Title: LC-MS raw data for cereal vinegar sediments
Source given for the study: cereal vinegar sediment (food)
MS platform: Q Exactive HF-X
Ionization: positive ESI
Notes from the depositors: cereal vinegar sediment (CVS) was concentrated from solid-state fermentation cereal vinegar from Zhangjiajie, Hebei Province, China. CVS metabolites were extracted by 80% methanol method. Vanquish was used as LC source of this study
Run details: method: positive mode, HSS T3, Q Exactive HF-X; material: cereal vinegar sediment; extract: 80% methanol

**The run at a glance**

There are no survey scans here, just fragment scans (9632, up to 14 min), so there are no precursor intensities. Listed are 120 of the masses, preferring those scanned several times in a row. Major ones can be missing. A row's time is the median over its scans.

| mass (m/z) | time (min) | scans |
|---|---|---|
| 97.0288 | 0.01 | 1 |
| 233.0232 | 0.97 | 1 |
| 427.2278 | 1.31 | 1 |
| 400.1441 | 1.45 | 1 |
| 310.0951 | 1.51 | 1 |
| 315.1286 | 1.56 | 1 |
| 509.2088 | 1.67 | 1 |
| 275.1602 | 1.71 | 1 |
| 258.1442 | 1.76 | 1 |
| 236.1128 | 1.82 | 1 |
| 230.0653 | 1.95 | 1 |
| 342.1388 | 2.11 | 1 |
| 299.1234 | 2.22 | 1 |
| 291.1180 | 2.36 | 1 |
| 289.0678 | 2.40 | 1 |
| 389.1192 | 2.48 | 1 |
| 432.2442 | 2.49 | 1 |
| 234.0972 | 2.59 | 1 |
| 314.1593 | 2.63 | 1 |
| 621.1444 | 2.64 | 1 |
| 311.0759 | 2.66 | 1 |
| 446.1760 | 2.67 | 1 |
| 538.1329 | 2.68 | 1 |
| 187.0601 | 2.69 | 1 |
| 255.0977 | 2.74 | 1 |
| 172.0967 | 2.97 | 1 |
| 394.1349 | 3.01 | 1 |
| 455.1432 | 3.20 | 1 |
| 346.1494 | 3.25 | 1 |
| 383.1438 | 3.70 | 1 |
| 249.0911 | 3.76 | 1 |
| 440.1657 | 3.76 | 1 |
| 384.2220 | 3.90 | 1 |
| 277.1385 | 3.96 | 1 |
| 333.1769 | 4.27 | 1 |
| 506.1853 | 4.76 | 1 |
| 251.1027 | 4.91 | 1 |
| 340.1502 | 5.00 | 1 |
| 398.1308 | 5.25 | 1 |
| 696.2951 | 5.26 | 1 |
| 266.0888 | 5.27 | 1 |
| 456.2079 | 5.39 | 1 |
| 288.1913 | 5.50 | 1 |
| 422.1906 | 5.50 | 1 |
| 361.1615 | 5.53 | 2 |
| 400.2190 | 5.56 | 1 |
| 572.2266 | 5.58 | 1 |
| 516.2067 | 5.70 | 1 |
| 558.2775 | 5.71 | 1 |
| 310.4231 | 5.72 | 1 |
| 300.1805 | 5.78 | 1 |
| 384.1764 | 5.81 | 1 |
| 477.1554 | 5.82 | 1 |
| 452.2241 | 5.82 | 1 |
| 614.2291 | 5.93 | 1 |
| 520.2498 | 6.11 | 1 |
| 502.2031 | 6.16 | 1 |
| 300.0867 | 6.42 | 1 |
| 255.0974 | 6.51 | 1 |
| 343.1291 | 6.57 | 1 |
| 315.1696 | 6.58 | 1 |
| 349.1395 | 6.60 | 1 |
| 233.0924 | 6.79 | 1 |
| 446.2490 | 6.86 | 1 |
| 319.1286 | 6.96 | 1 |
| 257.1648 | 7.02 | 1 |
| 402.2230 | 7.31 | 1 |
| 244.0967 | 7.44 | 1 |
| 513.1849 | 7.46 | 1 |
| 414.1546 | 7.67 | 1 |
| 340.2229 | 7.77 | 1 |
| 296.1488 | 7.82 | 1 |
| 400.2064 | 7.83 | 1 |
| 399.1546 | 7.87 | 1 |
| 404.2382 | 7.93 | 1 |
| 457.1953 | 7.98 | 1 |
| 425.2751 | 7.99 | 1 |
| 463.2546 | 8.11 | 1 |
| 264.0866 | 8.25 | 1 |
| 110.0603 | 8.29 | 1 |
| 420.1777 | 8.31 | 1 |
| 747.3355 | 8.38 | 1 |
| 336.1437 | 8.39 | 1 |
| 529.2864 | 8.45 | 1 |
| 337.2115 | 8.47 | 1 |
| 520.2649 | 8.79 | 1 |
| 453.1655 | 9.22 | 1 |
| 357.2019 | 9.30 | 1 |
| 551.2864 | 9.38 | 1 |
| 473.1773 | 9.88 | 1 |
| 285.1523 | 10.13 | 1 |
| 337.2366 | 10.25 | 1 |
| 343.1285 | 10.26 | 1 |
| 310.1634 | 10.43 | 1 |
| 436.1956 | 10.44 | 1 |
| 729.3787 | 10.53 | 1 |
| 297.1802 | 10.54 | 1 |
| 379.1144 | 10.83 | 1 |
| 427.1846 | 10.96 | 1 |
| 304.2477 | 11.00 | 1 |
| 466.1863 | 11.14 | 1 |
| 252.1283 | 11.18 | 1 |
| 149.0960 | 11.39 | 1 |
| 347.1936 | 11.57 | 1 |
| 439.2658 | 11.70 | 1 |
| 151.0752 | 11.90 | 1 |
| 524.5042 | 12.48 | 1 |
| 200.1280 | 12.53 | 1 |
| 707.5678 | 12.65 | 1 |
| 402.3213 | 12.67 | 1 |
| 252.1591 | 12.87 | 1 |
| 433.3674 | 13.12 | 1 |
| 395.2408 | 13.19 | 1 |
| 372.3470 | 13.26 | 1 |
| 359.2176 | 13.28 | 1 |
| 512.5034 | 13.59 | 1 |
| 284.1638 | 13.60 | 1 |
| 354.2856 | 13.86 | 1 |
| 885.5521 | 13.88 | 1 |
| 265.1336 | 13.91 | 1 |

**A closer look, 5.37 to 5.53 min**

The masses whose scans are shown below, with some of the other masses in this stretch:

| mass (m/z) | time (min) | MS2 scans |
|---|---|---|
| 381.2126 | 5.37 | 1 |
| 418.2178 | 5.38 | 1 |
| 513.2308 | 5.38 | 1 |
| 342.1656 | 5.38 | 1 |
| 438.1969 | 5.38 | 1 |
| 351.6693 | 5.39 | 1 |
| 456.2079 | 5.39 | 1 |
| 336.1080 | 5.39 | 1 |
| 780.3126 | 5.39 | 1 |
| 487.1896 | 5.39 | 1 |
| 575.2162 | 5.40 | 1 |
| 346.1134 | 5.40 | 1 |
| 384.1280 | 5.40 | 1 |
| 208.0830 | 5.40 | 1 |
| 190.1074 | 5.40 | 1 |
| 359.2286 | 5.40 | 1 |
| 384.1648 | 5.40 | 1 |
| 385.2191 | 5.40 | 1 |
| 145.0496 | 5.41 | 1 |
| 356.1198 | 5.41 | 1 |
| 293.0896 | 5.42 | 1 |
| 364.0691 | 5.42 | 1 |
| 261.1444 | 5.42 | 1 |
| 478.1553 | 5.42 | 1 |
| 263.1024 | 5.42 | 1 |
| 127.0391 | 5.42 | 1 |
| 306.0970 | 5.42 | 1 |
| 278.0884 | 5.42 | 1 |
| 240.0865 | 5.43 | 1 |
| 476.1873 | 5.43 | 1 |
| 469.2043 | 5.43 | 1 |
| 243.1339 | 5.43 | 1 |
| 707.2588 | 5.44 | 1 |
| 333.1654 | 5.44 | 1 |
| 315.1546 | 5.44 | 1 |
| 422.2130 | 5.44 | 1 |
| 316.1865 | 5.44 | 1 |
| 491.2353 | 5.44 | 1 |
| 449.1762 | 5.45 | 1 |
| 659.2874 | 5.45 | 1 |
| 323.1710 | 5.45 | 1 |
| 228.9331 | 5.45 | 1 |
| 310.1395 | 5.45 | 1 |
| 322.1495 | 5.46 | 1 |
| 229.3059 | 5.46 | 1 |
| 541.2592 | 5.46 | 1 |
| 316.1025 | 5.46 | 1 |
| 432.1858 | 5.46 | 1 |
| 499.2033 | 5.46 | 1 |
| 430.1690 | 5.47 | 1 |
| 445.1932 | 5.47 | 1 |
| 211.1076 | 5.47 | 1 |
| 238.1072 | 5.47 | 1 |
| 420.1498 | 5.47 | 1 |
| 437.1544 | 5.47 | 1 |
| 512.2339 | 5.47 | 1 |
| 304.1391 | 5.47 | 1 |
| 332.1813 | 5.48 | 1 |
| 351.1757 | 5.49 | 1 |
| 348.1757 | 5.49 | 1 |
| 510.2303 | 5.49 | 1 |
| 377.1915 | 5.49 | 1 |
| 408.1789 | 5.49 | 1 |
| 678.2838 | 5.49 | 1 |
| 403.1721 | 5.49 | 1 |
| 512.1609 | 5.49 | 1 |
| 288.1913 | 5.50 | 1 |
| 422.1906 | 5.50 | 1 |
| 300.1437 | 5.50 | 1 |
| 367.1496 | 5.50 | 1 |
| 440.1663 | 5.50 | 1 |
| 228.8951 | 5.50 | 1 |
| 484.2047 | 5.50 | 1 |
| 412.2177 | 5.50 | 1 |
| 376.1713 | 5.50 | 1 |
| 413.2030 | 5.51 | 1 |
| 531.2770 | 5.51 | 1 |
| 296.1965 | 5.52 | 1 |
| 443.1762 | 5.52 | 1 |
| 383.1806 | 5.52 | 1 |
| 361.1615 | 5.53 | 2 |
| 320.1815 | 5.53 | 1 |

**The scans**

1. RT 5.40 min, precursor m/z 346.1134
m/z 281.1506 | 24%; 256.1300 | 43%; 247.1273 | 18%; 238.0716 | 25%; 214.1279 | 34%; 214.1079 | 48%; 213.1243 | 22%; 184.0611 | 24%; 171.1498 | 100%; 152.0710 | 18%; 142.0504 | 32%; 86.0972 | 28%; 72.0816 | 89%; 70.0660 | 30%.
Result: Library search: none. Formula candidates: C11H22N3NaO6P+, score 0.19. Neutral losses: C6H10O5 to 184.0611. Fragments with one fitting formula: 152.0710 C8H10NO2+, 142.0504 C6H8NO3+, 86.0972 C5H12N+, 72.0816 C4H10N+, 70.0660 C4H8N+. Commonly read as 86.0972 (leucine or isoleucine immonium), 70.0660 (proline immonium), though other structures fit.

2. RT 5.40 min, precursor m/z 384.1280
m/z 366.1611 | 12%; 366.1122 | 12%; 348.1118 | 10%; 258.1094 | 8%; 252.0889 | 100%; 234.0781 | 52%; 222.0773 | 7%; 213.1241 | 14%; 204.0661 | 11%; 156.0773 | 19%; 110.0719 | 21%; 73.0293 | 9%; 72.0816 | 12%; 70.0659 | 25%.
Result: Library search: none. No confident formula. Neutral losses: C6H12O6 to 204.0661. Fragments with one fitting formula: 156.0773 C6H10N3O2+, 110.0719 C5H8N3+, 73.0293 C3H5O2+, 72.0816 C4H10N+, 70.0659 C4H8N+. Commonly read as 110.0719 (histidine immonium), 70.0659 (proline immonium), though other structures fit.

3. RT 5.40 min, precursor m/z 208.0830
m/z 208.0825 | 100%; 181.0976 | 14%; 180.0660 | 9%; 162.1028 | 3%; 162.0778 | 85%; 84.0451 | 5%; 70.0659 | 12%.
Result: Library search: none. Formula candidates: C8H10N5O2+, score 0.96. The first would be C8H9N5O2 as [M+H]+. Under C8H10N5O2+: peaks explained: 162.0778 C7H8N5+, 84.0451 C4H6NO+, 70.0659 C4H8N+. Neutral losses: CH2O2 to 162.0778.

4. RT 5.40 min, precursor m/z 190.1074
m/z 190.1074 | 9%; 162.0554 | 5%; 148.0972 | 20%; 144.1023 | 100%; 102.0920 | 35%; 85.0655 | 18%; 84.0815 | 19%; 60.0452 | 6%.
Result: Composition C8H16NO4+; not identified further.
Peak assignments: 190.1074 C8H16NO4+ precursor; 148.0972 C6H14NO3+ (loss of C2H2O); 144.1023 C7H14NO2+ (loss of CH2O2); 102.0920 C5H12NO+ (loss of C3H4O3); 85.0655 C5H9O+; 84.0815 C5H10N+; 60.0452 C2H6NO+

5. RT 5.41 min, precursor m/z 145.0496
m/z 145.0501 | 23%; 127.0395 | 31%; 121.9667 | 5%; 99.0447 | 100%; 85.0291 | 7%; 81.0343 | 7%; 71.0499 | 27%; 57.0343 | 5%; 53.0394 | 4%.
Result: Composition C6H9O4+; not identified further.
Peak assignments: 145.0501 C6H9O4+ precursor; 127.0395 C6H7O3+ (loss of H2O); 99.0447 C5H7O2+ (loss of CH2O2); 85.0291 C4H5O2+ (loss of C2H4O2); 81.0343 C5H5O+ (loss of CH2O2 + H2O); 71.0499 C4H7O+ (loss of C2H2O3); 57.0343 C3H5O+ (loss of C3H4O3)

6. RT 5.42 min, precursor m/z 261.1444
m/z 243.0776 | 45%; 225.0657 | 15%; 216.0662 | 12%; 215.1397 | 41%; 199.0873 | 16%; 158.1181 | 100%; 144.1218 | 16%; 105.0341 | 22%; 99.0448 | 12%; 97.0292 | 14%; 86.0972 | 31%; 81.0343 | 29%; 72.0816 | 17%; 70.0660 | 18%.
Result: C11H21N2O5+; most likely C11H20N2O5 as [M+H]+. No structure assigned.
Peak assignments: 215.1397 C10H19N2O3+ (loss of CH2O2); 158.1181 C8H16NO2+; 105.0341 C7H5O+; 99.0448 C5H7O2+; 97.0292 C5H5O2+; 86.0972 C5H12N+; 81.0343 C5H5O+; 72.0816 C4H10N+; 70.0660 C4H8N+

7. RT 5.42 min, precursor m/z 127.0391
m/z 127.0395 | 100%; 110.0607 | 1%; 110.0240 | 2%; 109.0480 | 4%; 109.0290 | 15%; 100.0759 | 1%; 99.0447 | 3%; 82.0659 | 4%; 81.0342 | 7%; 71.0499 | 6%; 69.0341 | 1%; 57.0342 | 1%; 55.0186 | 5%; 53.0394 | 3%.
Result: Composition C6H7O3+; not identified further.
Peak assignments: 127.0395 C6H7O3+ precursor; 109.0290 C6H5O2+ (loss of H2O); 99.0447 C5H7O2+ (loss of CO); 81.0342 C5H5O+ (loss of CH2O2); 71.0499 C4H7O+ (loss of C2O2); 69.0341 C4H5O+ (loss of C2H2O2); 57.0342 C3H5O+ (loss of C3H2O2); 55.0186 C3H3O+ (loss of C3H4O2); 53.0394 C4H5+ (loss of C2H2O3)

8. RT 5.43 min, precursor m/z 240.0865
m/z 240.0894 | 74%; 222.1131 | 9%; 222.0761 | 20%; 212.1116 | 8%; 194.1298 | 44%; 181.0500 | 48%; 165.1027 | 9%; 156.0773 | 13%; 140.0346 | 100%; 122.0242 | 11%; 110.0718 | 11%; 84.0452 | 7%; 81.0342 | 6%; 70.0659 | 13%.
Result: Composition C11H14NO5+; not identified further.
Peak assignments: 240.0894 C11H14NO5+ precursor; 222.0761 C11H12NO4+ (loss of H2O); 181.0500 C9H9O4+ (loss of C2H5NO); 140.0346 C6H6NO3+; 122.0242 C6H4NO2+; 84.0452 C4H6NO+; 81.0342 C5H5O+; 70.0659 C4H8N+

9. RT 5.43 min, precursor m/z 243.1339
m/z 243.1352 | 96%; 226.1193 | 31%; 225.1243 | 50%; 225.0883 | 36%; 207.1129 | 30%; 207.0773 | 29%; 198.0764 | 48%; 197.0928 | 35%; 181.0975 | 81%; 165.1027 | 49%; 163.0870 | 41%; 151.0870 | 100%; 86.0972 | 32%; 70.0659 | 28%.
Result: Composition C11H19N2O4+; not identified further.
Peak assignments: 243.1352 C11H19N2O4+ precursor; 225.1243 C11H17N2O3+ (loss of H2O); 207.1129 C11H15N2O2+ (loss of 2 H2O); 198.0764 C9H12NO4+ (loss of C2H7N); 197.0928 C9H13N2O3+ (loss of C2H6O); 181.0975 C9H13N2O2+ (loss of C2H6O2); 165.1027 C9H13N2O+ (loss of C2H6O3); 163.0870 C9H11N2O+; 151.0870 C8H11N2O+ (loss of C3H8O3); 86.0972 C5H12N+; 70.0659 C4H8N+

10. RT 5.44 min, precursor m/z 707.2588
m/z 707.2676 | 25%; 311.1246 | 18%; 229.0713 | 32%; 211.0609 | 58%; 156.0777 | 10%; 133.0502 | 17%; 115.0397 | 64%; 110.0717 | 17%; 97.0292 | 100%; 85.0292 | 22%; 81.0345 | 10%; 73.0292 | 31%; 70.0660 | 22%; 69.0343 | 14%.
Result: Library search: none. No confident formula. Fragments with one fitting formula: 156.0777 C6H10N3O2+, 133.0502 C5H9O4+, 115.0397 C5H7O3+, 110.0717 C5H8N3+, 97.0292 C5H5O2+, 85.0292 C4H5O2+, 73.0292 C3H5O2+, 70.0660 C4H8N+, 69.0343 C4H5O+. Commonly read as 110.0717 (histidine immonium), 70.0660 (proline immonium), though other structures fit.

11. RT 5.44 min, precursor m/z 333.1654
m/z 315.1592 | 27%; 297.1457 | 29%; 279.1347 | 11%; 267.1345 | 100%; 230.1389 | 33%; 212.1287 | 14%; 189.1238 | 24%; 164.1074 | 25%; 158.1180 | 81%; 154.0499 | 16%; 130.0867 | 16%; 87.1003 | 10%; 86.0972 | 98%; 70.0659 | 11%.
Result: Composition C14H25N2O7+; not identified further.
Peak assignments: 297.1457 C14H21N2O5+ (loss of 2 H2O); 279.1347 C14H19N2O4+ (loss of 3 H2O); 267.1345 C13H19N2O4+; 230.1389 C11H20NO4+; 212.1287 C11H18NO3+; 189.1238 C8H17N2O3+; 164.1074 C10H14NO+; 158.1180 C8H16NO2+; 154.0499 C7H8NO3+; 130.0867 C6H12NO2+; 86.0972 C5H12N+; 70.0659 C4H8N+

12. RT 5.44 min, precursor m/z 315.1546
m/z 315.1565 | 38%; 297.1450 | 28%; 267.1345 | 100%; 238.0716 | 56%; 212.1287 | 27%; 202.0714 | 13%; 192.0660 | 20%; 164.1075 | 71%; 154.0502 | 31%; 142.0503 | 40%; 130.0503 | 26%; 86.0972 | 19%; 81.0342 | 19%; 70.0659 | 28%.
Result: Composition C14H23N2O6+; not identified further.
Peak assignments: 315.1565 C14H23N2O6+ precursor; 297.1450 C14H21N2O5+ (loss of H2O); 267.1345 C13H19N2O4+ (loss of CH4O2); 238.0716 C11H12NO5+; 212.1287 C11H18NO3+; 202.0714 C8H12NO5+; 164.1075 C10H14NO+; 154.0502 C7H8NO3+; 142.0503 C6H8NO3+; 130.0503 C5H8NO3+; 86.0972 C5H12N+; 81.0342 C5H5O+; 70.0659 C4H8N+

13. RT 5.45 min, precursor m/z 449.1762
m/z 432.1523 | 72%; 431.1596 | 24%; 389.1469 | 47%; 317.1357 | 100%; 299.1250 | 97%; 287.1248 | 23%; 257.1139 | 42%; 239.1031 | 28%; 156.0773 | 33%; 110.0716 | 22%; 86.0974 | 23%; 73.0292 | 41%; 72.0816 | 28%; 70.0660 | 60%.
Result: The ion is best explained as C18H29N2O11+.
Peak assignments: 432.1523 C18H26NO11+ (loss of NH3); 389.1469 C17H25O10+ (loss of CH4N2O); 317.1357 C13H21N2O7+; 299.1250 C13H19N2O6+; 287.1248 C12H19N2O6+; 257.1139 C11H17N2O5+; 239.1031 C11H15N2O4+; 86.0974 C5H12N+; 73.0292 C3H5O2+; 72.0816 C4H10N+; 70.0660 C4H8N+

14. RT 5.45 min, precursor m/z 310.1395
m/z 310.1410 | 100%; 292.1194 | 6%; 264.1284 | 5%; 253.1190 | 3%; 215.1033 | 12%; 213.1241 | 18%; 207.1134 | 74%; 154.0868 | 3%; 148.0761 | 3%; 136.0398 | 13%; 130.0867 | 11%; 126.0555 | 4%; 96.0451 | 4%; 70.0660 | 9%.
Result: Composition C14H20N3O5+; not identified further.
Peak assignments: 310.1410 C14H20N3O5+ precursor; 253.1190 C12H17N2O4+ (loss of C2H3NO); 215.1033 C9H15N2O4+ (loss of C5H5NO); 213.1241 C10H17N2O3+ (loss of C4H3NO2); 207.1134 C11H15N2O2+; 154.0868 C8H12NO2+; 148.0761 C9H10NO+; 136.0398 C7H6NO2+; 130.0867 C6H12NO2+; 126.0555 C6H8NO2+; 96.0451 C5H6NO+; 70.0660 C4H8N+

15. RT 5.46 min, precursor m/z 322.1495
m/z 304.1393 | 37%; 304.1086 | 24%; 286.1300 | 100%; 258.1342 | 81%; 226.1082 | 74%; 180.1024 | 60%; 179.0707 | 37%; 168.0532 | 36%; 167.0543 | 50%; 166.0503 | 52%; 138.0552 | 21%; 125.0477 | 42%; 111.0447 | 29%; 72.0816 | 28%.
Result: C13H24NO8+; most likely C13H23NO8 as [M+H]+. No structure assigned.
Peak assignments: 286.1300 C13H20NO6+ (loss of 2 H2O); 258.1342 C12H20NO5+ (loss of CH2O2 + H2O); 226.1082 C11H16NO4+; 180.1024 C10H14NO2+; 179.0707 C10H11O3+; 166.0503 C8H8NO3+; 138.0552 C7H8NO2+; 125.0477 C6H7NO2+•; 111.0447 C6H7O2+; 72.0816 C4H10N+

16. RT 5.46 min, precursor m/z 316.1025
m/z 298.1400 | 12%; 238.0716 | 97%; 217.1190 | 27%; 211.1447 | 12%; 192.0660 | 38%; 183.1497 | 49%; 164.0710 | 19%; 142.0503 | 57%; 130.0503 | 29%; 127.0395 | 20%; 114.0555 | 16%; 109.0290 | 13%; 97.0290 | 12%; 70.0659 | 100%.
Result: Composition C13H18NO8+; not identified further.
Peak assignments: 238.0716 C11H12NO5+ (loss of C2H6O3); 192.0660 C10H10NO3+; 164.0710 C9H10NO2+; 142.0503 C6H8NO3+; 130.0503 C5H8NO3+; 127.0395 C6H7O3+; 114.0555 C5H8NO2+; 109.0290 C6H5O2+; 97.0290 C5H5O2+; 70.0659 C4H8N+

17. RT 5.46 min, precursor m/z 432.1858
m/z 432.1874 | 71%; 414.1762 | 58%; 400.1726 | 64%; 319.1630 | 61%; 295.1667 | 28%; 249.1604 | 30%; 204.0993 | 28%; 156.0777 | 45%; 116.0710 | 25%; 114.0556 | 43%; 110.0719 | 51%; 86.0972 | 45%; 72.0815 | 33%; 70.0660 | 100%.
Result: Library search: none. No confident formula. Neutral losses: H2O to 414.1762. Fragments with one fitting formula: 156.0777 C6H10N3O2+, 116.0710 C5H10NO2+, 114.0556 C5H8NO2+, 110.0719 C5H8N3+, 86.0972 C5H12N+, 72.0815 C4H10N+, 70.0660 C4H8N+. Commonly read as 110.0719 (histidine immonium), 86.0972 (leucine or isoleucine immonium), 70.0660 (proline immonium), though other structures fit.

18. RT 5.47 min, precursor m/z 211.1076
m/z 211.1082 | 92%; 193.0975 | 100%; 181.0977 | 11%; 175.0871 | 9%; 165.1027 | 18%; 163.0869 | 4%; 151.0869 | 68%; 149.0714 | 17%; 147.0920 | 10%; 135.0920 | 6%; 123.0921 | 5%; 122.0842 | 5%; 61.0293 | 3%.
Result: Composition C10H15N2O3+; not identified further.
Peak assignments: 211.1082 C10H15N2O3+ precursor; 193.0975 C10H13N2O2+ (loss of H2O); 181.0977 C9H13N2O2+ (loss of CH2O); 175.0871 C10H11N2O+ (loss of 2 H2O); 165.1027 C9H13N2O+ (loss of CH2O2); 151.0869 C8H11N2O+ (loss of C2H4O2); 149.0714 C8H9N2O+ (loss of C2H6O2); 147.0920 C9H11N2+ (loss of CH2O2 + H2O); 135.0920 C8H11N2+ (loss of C2H4O3); 123.0921 C7H11N2+ (loss of C3H4O3)

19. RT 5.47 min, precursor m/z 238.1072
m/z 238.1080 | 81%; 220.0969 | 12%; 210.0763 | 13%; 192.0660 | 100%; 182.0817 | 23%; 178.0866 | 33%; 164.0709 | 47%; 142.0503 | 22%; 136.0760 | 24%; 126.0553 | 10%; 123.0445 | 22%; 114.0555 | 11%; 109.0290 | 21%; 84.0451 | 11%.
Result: C12H16NO4+; most likely C12H15NO4 as [M+H]+. No structure assigned.
Peak assignments: 238.1080 C12H16NO4+ precursor; 220.0969 C12H14NO3+ (loss of H2O); 210.0763 C10H12NO4+ (loss of C2H4); 192.0660 C10H10NO3+ (loss of C2H6O); 182.0817 C9H12NO3+ (loss of C3H4O); 178.0866 C10H12NO2+ (loss of C2H4O2); 164.0709 C9H10NO2+ (loss of C3H6O2); 142.0503 C6H8NO3+ (loss of C6H8O); 136.0760 C8H10NO+; 126.0553 C6H8NO2+; 123.0445 C7H7O2+; 114.0555 C5H8NO2+; 109.0290 C6H5O2+; 84.0451 C4H6NO+

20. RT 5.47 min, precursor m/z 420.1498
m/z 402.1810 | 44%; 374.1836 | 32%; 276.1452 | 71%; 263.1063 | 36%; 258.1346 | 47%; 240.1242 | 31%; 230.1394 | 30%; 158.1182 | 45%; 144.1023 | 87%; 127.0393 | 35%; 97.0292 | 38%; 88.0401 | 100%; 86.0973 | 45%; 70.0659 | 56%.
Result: Ion formula probably C17H26NO11+.
Peak assignments: 276.1452 C12H22NO6+; 258.1346 C12H20NO5+; 240.1242 C12H18NO4+; 230.1394 C11H20NO4+; 158.1182 C8H16NO2+; 144.1023 C7H14NO2+; 127.0393 C6H7O3+; 97.0292 C5H5O2+; 88.0401 C3H6NO2+; 86.0973 C5H12N+; 70.0659 C4H8N+

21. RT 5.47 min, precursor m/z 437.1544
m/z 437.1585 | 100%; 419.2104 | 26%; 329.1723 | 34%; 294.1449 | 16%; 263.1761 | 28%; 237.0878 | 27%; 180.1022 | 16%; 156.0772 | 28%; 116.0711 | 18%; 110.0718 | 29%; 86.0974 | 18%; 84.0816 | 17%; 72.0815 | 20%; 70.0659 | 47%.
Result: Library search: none. Formula candidates: C14H26N6O8P+, score 0.32. Fragments with one fitting formula: 156.0772 C6H10N3O2+, 116.0711 C5H10NO2+, 110.0718 C5H8N3+, 86.0974 C5H12N+, 84.0816 C5H10N+, 72.0815 C4H10N+, 70.0659 C4H8N+. Commonly read as 110.0718 (histidine immonium), 86.0974 (leucine or isoleucine immonium), 84.0816 (lysine or pipecolate immonium), though other structures fit.

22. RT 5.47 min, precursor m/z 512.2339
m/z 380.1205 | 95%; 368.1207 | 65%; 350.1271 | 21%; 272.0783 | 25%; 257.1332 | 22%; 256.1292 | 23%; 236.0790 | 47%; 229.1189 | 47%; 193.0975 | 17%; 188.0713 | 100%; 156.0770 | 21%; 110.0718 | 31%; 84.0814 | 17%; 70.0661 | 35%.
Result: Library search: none. No confident formula. Fragments with one fitting formula: 156.0770 C6H10N3O2+, 110.0718 C5H8N3+, 84.0814 C5H10N+. Commonly read as 110.0718 (histidine immonium), 84.0814 (lysine or pipecolate immonium), though other structures fit.

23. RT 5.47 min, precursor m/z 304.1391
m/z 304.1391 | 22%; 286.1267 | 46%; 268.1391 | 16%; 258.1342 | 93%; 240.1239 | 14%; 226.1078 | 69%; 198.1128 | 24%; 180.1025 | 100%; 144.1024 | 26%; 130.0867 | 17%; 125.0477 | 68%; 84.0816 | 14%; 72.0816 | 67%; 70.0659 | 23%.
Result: Appears at about the same time as scan 15, and the two masses fit one molecule, C13H23NO8, as [M+H]+ there and [M+H-H2O]+ here. The ion is then C13H22NO7+.
Peak assignments: 304.1391 C13H22NO7+ precursor; 258.1342 C12H20NO5+ (loss of CH2O2); 240.1239 C12H18NO4+ (loss of CH2O2 + H2O); 226.1078 C11H16NO4+ (loss of C2H6O3); 198.1128 C10H16NO3+; 180.1025 C10H14NO2+; 144.1024 C7H14NO2+; 130.0867 C6H12NO2+; 125.0477 C6H7NO2+•; 84.0816 C5H10N+; 72.0816 C4H10N+; 70.0659 C4H8N+

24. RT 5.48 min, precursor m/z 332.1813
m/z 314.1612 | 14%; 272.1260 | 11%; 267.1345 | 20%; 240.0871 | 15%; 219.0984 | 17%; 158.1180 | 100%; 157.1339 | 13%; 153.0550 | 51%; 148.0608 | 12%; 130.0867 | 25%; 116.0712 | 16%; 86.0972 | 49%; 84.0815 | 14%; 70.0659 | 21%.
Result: C14H26N3O6+; most likely C14H25N3O6 as [M+H]+. No structure assigned.
Peak assignments: 272.1260 C11H18N3O5+ (loss of C3H8O); 267.1345 C13H19N2O4+; 240.0871 C11H14NO5+; 219.0984 C8H15N2O5+; 158.1180 C8H16NO2+; 157.1339 C8H17N2O+; 153.0550 C8H9O3+; 148.0608 C5H10NO4+; 130.0867 C6H12NO2+; 116.0712 C5H10NO2+; 86.0972 C5H12N+; 84.0815 C5H10N+; 70.0659 C4H8N+

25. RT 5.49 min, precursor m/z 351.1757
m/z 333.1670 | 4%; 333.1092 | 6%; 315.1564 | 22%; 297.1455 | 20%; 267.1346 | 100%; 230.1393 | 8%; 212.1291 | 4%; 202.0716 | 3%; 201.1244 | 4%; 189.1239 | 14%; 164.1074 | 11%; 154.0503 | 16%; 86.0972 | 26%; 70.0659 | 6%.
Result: C14H27N2O8+; most likely C14H26N2O8 as [M+H]+. No structure assigned.
Peak assignments: 333.1670 C14H25N2O7+ (loss of H2O); 315.1564 C14H23N2O6+ (loss of 2 H2O); 297.1455 C14H21N2O5+ (loss of 3 H2O); 267.1346 C13H19N2O4+; 230.1393 C11H20NO4+; 189.1239 C8H17N2O3+; 164.1074 C10H14NO+; 154.0503 C7H8NO3+; 86.0972 C5H12N+; 70.0659 C4H8N+
Chance of each structure for C14H26N2O8 [M+H]+: CC(C)CC(NCC(=O)C(O)C(O)C(O)CO)C(=O)NCC(=O)O (in silico) 0.10; CC(C)CC(NC(C=O)C(O)C(O)C(O)CO)C(=O)NCC(=O)O (in silico) 0.03; other 0.87

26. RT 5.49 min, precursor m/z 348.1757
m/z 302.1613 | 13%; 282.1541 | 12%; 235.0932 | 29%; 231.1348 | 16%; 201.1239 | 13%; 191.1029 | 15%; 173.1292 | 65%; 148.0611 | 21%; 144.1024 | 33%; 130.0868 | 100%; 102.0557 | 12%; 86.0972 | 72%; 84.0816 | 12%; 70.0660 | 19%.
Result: Ion formula probably C14H26N3O7+.
Peak assignments: 235.0932 C8H15N2O6+; 231.1348 C10H19N2O4+; 201.1239 C9H17N2O3+; 191.1029 C7H15N2O4+; 173.1292 C8H17N2O2+; 148.0611 C5H10NO4+; 144.1024 C7H14NO2+; 130.0868 C6H12NO2+; 102.0557 C4H8NO2+; 86.0972 C5H12N+; 84.0816 C5H10N+; 70.0660 C4H8N+
Chance of each structure for C14H25N3O7 [M+H]+: Leu-Ser-Glu, CC(C)CC(N)C(=O)NC(CO)C(=O)NC(CCC(=O)O)C(=O)O 0.19; Ser-Leu-Glu, CC(C)CC(NC(=O)C(N)CO)C(=O)NC(CCC(=O)O)C(=O)O 0.08; Ile-Glu-Ser, CCC(C)C(N)C(=O)NC(CCC(=O)O)C(=O)NC(CO)C(=O)O 0.08; Leu-Thr-Asp, CC(C)CC(N)C(=O)NC(C(=O)NC(CC(=O)O)C(=O)O)C(C)O 0.04; Ser-Ile-Glu, CCC(C)C(NC(=O)C(N)CO)C(=O)NC(CCC(=O)O)C(=O)O 0.04; other 0.57

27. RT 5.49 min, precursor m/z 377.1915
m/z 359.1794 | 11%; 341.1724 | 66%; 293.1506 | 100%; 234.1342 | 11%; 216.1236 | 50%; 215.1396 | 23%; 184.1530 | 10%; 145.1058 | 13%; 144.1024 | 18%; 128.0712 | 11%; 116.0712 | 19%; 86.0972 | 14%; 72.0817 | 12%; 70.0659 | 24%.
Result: C16H29N2O8+; most likely C16H28N2O8 as [M+H]+. No structure assigned. Class: Carboxylic acids and derivatives.
Peak assignments: 341.1724 C16H25N2O6+ (loss of 2 H2O); 293.1506 C15H21N2O4+; 234.1342 C10H20NO5+; 216.1236 C10H18NO4+; 215.1396 C10H19N2O3+; 144.1024 C7H14NO2+; 128.0712 C6H10NO2+; 116.0712 C5H10NO2+; 86.0972 C5H12N+; 72.0817 C4H10N+; 70.0659 C4H8N+
Chance of each structure for C16H28N2O8 [M+H]+: CC(C)C(NCC(=O)C(O)C(O)C(O)CO)C(=O)N1CCCC1C(=O)O (in silico) 0.09; CC(C)C(NCC1(O)OC(CO)C(O)C1O)C(=O)N1CCCC1C(=O)O (in silico) 0.05; other 0.86

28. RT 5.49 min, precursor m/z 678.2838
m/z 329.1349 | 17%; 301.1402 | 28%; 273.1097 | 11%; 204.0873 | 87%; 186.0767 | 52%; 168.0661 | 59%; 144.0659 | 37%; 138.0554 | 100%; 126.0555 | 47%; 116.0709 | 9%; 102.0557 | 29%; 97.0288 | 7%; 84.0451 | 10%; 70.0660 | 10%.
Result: Composition C27H44N5O15+; not identified further.
Peak assignments: 301.1402 C13H21N2O6+; 273.1097 C11H17N2O6+; 204.0873 C8H14NO5+; 186.0767 C8H12NO4+; 168.0661 C8H10NO3+; 144.0659 C6H10NO3+; 138.0554 C7H8NO2+; 126.0555 C6H8NO2+; 116.0709 C5H10NO2+; 102.0557 C4H8NO2+; 97.0288 C5H5O2+; 84.0451 C4H6NO+; 70.0660 C4H8N+

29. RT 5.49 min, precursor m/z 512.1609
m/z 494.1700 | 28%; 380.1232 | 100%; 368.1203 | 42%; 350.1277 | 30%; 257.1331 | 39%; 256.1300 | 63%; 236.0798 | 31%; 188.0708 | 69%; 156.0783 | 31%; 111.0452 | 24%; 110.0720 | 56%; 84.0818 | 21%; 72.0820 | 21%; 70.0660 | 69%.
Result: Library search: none. No confident formula. Fragments with one fitting formula: 110.0720 C5H8N3+, 70.0660 C4H8N+. Commonly read as 110.0720 (histidine immonium), 70.0660 (proline immonium), though other structures fit.

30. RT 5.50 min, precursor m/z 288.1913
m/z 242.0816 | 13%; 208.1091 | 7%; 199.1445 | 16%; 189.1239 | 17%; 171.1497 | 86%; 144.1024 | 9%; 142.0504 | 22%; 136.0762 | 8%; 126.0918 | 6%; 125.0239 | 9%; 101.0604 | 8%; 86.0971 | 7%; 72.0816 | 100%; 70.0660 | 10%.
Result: C13H26N3O4+; most likely C13H25N3O4 as [M+H]+. No structure assigned.
Peak assignments: 208.1091 C10H14N3O2+; 199.1445 C10H19N2O2+ (loss of C3H7NO2); 189.1239 C8H17N2O3+ (loss of C5H9NO); 171.1497 C9H19N2O+; 144.1024 C7H14NO2+; 142.0504 C6H8NO3+; 136.0762 C8H10NO+; 126.0918 C7H12NO+; 125.0239 C6H5O3+; 101.0604 C5H9O2+; 86.0971 C5H12N+; 72.0816 C4H10N+; 70.0660 C4H8N+

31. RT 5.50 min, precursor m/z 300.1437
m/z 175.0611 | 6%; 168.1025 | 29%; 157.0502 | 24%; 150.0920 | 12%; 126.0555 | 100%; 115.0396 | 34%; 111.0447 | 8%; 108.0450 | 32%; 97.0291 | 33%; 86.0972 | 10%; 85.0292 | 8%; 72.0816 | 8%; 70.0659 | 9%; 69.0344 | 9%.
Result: Composition C14H22NO6+; not identified further.
Peak assignments: 175.0611 C7H11O5+; 168.1025 C9H14NO2+; 157.0502 C7H9O4+; 150.0920 C9H12NO+; 126.0555 C6H8NO2+; 115.0396 C5H7O3+; 111.0447 C6H7O2+; 108.0450 C6H6NO+; 97.0291 C5H5O2+; 86.0972 C5H12N+; 85.0292 C4H5O2+; 72.0816 C4H10N+; 70.0659 C4H8N+; 69.0344 C4H5O+

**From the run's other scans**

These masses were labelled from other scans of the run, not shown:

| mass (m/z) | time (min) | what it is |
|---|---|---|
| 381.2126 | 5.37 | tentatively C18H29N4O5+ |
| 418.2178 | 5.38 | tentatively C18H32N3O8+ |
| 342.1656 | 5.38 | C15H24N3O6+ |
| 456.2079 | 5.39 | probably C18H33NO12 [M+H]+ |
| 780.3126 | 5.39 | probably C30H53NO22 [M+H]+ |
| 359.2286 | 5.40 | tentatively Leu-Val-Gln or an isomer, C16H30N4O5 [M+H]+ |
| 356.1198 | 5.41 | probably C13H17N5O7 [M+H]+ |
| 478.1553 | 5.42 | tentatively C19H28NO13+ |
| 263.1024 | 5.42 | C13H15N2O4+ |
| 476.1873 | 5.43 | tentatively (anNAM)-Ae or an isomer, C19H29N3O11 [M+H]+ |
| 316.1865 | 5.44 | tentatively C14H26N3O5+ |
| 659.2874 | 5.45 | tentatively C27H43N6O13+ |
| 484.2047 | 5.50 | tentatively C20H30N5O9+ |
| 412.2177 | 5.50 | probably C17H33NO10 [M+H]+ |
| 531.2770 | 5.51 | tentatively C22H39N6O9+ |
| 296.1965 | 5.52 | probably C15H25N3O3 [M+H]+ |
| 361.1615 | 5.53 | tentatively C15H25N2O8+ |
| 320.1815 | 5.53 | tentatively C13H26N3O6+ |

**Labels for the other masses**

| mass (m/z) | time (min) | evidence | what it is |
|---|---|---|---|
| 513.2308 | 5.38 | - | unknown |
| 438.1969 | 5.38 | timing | probably [M+H-H2O]+ of the molecule that gives 456.2079 (C18H33NO12) |
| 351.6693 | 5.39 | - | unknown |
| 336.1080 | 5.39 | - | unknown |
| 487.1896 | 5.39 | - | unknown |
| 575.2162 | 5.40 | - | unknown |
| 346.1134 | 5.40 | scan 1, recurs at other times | unknown (perhaps background, or a peak's tail) |
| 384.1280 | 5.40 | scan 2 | unknown |
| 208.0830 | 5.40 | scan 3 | unknown |
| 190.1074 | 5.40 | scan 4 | C8H16NO4+ |
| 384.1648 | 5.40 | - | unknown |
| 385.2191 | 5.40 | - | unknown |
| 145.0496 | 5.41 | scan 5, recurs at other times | C6H9O4+ (perhaps background, or a peak's tail) |
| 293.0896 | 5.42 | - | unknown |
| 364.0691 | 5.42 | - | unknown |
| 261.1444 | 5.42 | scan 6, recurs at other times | probably C11H20N2O5 [M+H]+ (perhaps background, or a peak's tail) |
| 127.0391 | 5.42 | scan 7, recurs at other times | C6H7O3+ (perhaps background, or a peak's tail) |
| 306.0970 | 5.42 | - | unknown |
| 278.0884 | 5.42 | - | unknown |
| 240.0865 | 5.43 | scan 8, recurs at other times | C11H14NO5+ (perhaps background, or a peak's tail) |
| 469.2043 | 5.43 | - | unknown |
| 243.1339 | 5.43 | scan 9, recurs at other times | C11H19N2O4+ (perhaps background, or a peak's tail) |
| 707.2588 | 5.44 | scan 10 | unknown |
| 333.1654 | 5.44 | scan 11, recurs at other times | C14H25N2O7+ (perhaps background, or a peak's tail) |
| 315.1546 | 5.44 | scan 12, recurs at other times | C14H23N2O6+ (perhaps background, or a peak's tail) |
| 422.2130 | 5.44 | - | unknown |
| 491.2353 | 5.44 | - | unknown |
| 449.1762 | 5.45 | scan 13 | C18H29N2O11+ |
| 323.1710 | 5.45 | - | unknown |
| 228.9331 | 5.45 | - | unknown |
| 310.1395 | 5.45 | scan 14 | C14H20N3O5+ |
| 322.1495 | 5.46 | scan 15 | probably C13H23NO8 [M+H]+ |
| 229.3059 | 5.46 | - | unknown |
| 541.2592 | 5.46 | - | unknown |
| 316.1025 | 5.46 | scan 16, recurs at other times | C13H18NO8+ (perhaps background, or a peak's tail) |
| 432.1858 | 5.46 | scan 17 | unknown |
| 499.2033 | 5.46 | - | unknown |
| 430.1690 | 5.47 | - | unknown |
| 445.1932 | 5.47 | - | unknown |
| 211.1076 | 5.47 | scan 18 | C10H15N2O3+ |
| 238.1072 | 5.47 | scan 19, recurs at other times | probably C12H15NO4 [M+H]+ (perhaps background, or a peak's tail) |
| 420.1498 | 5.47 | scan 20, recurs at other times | tentatively C17H26NO11+ (perhaps background, or a peak's tail) |
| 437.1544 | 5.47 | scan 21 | unknown |
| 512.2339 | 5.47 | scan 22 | unknown |
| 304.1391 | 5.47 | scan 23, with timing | probably [M+H-H2O]+ of the molecule that gives 322.1495 (C13H23NO8) |
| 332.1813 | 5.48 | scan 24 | probably C14H25N3O6 [M+H]+ |
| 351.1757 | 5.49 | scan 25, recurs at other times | probably C14H26N2O8 [M+H]+ (perhaps background, or a peak's tail) |
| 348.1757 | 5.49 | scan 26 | tentatively C14H26N3O7+ |
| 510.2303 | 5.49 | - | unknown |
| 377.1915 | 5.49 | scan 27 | probably C16H28N2O8 [M+H]+ |
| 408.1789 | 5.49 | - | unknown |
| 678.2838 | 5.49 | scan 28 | C27H44N5O15+ |
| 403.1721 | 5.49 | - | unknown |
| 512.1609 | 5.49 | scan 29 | unknown |
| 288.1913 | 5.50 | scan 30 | probably C13H25N3O4 [M+H]+ |
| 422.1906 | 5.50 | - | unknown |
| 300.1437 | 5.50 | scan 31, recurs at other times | C14H22NO6+ (perhaps background, or a peak's tail) |
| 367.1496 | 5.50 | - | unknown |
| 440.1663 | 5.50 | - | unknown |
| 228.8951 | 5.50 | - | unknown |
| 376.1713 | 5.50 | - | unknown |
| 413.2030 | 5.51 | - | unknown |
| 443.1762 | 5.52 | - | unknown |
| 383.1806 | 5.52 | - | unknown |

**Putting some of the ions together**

- At 5.39 min, 2 masses probably come from one molecule, C18H33NO12: 456.2079 [M+H]+ and 438.1969 [M+H-H2O]+.
- At 5.46 min, 2 masses probably come from one molecule, C13H23NO8: 322.1495 [M+H]+ and 304.1391 [M+H-H2O]+.